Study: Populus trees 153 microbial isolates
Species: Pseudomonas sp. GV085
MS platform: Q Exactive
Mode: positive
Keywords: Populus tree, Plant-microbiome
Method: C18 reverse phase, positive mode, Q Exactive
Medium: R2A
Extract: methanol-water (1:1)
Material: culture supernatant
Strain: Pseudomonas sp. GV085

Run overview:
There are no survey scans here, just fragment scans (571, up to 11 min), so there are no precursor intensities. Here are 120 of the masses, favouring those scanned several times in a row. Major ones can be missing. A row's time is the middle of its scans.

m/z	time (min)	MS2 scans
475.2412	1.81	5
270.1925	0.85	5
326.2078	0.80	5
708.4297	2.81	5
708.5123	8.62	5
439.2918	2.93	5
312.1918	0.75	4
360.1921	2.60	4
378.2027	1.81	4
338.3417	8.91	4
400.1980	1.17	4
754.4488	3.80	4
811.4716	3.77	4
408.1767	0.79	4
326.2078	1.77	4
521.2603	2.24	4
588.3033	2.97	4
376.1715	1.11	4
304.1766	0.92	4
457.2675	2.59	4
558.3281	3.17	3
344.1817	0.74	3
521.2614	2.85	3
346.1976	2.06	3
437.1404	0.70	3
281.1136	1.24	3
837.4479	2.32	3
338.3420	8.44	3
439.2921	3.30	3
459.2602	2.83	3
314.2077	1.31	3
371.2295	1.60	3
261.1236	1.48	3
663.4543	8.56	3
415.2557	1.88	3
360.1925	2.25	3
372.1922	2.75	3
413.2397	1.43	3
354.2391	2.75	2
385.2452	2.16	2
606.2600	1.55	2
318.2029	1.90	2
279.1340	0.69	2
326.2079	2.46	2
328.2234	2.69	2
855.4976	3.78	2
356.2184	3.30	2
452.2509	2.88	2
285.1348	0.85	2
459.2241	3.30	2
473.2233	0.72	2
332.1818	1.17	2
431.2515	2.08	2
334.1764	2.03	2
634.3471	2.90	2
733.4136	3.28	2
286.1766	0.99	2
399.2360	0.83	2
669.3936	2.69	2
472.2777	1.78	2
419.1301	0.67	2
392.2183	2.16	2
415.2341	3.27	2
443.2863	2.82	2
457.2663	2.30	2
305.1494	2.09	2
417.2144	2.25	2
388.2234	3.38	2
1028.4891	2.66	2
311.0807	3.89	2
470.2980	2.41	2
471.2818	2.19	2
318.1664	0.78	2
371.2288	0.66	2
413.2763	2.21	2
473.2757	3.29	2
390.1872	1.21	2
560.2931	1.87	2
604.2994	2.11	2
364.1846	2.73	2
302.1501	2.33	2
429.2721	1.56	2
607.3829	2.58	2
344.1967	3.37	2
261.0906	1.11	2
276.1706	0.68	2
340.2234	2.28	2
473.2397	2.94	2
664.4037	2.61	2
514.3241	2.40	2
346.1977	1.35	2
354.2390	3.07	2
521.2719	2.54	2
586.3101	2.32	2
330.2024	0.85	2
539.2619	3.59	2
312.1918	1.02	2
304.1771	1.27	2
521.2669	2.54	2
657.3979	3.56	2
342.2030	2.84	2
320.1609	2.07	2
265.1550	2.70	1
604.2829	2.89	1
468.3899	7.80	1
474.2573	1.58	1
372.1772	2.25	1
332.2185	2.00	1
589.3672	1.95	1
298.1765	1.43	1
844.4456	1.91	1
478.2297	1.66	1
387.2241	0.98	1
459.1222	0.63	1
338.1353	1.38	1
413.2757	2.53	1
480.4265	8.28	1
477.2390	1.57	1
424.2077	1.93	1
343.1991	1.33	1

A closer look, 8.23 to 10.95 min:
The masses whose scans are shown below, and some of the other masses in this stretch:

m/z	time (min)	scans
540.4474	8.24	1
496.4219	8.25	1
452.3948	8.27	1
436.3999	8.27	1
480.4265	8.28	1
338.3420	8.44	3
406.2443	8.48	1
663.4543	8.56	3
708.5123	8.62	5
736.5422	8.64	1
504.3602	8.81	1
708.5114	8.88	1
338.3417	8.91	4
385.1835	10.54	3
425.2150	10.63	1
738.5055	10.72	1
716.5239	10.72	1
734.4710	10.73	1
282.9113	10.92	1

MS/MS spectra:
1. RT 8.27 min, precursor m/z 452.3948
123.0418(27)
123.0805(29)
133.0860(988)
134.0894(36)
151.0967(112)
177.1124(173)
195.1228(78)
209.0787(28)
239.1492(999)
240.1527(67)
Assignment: C24H54NO6+; most likely C24H50O6 as [M+NH4]+. No structure assigned. Class: Organooxygen compounds.
Peak assignments: 239.1492 C10H23O6+; 195.1228 C8H19O5+; 151.0967 C6H15O4+

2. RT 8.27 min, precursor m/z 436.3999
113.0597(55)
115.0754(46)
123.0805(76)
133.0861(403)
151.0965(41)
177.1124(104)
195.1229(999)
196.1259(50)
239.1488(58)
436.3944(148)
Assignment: [M+NH4]+ of C24H50O5; a weak lead is 2-[2-[2-(2-hexadecoxyethoxy)ethoxy]ethoxy]ethanol, CCCCCCCCCCCCCCCCOCCOCCOCCOCCO or something close to it. Class: Organooxygen compounds.
Peak assignments: 195.1229 C8H19O5+; 151.0965 C6H15O4+; 123.0805 C8H11O+; 115.0754 C6H11O2+; 113.0597 C6H9O2+

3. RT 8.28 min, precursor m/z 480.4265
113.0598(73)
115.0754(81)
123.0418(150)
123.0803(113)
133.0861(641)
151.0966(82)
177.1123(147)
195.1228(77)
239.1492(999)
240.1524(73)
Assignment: Fragments with one fitting formula: 151.0966 C6H15O4+, 133.0861 C6H13O3+, 123.0803 C8H11O+, 115.0754 C6H11O2+, 113.0598 C6H9O2+. Possible markers: 133.0861 (polyethylene glycol unit). Formula: undetermined. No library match.

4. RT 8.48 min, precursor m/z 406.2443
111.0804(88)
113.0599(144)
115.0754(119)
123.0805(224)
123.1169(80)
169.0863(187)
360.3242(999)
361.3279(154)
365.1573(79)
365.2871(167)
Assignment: Fragments with one fitting formula: 169.0863 C9H13O3+, 123.1169 C9H15+, 123.0805 C8H11O+, 115.0754 C6H11O2+, 113.0599 C6H9O2+, 111.0804 C7H11O+. Formula: undetermined. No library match.

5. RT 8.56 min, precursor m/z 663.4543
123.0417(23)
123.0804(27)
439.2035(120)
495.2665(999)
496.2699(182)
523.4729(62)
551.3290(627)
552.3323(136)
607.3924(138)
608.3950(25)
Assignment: Likely Tris(2,4-di-tert-butylphenyl)phosphate, CC(C)(C)c1ccc(OP(=O)(Oc2ccc(C(C)(C)C)cc2C(C)(C)C)Oc2ccc(C(C)(C)C)cc2C(C)(C)C)c(C(C)(C)C)c1 (C42H63O4P, [M+H]+). Class: Organic phosphoric acids and derivatives.
Candidates for C42H63O4P [M+H]+, with the chance of each: Tris(2,4-di-tert-butylphenyl)phosphate, CC(C)(C)c1ccc(OP(=O)(Oc2ccc(C(C)(C)C)cc2C(C)(C)C)Oc2ccc(C(C)(C)C)cc2C(C)(C)C)c(C(C)(C)C)c1: 0.83; none of these: 0.17
Peak assignments: 607.3924 C38H56O4P+ loss of C4H8; 551.3290 C34H48O4P+ loss of C8H16; 495.2665 C30H40O4P+ loss of C12H24; 439.2035 C26H32O4P+

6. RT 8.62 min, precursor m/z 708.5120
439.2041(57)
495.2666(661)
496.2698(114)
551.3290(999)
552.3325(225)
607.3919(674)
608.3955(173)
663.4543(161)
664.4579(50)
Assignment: Mass differences fit C2H7N to 663.4543. Candidate ion formulas, none certain: C44H71NO4P+ 0.13. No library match.

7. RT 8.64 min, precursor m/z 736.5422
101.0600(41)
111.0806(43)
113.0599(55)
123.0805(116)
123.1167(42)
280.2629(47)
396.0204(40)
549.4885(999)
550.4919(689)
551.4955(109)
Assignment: Fragments with one fitting formula: 123.0805 C8H11O+, 113.0599 C6H9O2+. Formula: undetermined. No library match.

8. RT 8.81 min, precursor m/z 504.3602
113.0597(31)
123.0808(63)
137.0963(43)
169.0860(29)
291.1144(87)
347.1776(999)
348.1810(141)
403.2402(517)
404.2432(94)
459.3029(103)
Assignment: Mass differences fit C2H7N to 459.3029. Fragments with one fitting formula: 123.0808 C8H11O+. Candidate ion formulas, none certain: C30H51NO3P+ 0.09. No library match.

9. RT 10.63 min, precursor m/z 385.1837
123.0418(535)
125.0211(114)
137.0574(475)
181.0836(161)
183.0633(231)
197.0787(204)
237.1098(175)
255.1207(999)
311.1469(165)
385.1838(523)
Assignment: Tentative composition C17H30NaO8+.
Peak assignments: 385.1838 precursor; 311.1469 C14H24NaO6+ loss of C3H6O2; 255.1207 C11H20NaO5+ loss of C6H10O3; 237.1098 C11H18NaO4+ loss of C6H12O4; 197.0787 C8H14NaO4+ loss of C9H16O4; 183.0633 C7H12NaO4+; 181.0836 C8H14NaO3+; 137.0574 C6H10NaO2+; 125.0211 C4H6NaO3+; 123.0418 C5H8NaO2+

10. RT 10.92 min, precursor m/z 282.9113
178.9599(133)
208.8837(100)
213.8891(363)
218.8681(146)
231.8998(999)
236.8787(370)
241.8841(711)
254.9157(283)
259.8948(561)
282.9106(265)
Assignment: Reads as inorganic or metal-containing ion.

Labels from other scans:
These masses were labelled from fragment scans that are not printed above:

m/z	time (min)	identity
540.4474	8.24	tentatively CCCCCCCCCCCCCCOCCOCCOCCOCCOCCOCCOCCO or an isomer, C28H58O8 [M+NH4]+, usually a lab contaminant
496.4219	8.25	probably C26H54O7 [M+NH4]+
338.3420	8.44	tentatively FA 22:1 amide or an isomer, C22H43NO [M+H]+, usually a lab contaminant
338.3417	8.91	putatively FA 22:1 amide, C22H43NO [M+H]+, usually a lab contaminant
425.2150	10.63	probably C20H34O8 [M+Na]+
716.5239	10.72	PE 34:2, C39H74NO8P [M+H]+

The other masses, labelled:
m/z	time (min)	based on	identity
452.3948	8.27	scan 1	probably C24H50O6 [M+NH4]+
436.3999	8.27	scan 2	tentatively 2-[2-[2-(2-hexadecoxyethoxy)ethoxy]ethoxy]ethanol or an isomer, C24H50O5 [M+NH4]+, usually a lab contaminant
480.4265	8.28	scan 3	unlabelled
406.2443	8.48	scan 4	unlabelled
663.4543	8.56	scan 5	likely Tris(2,4-di-tert-butylphenyl)phosphate, C42H63O4P [M+H]+, usually a lab contaminant
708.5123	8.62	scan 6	unlabelled
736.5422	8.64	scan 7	unlabelled
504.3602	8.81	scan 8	unlabelled
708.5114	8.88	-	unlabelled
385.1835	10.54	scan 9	tentatively C17H30NaO8+
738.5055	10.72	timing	probably [M+Na]+ of the molecule that gives 716.5239 (PE 34:2)
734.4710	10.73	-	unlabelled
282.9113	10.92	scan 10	probably an inorganic or metal-containing ion

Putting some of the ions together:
- At 10.72 min, 2 masses probably come from one molecule, PE 34:2 (C39H74NO8P): 716.5239 [M+H]+ and 738.5055 [M+Na]+.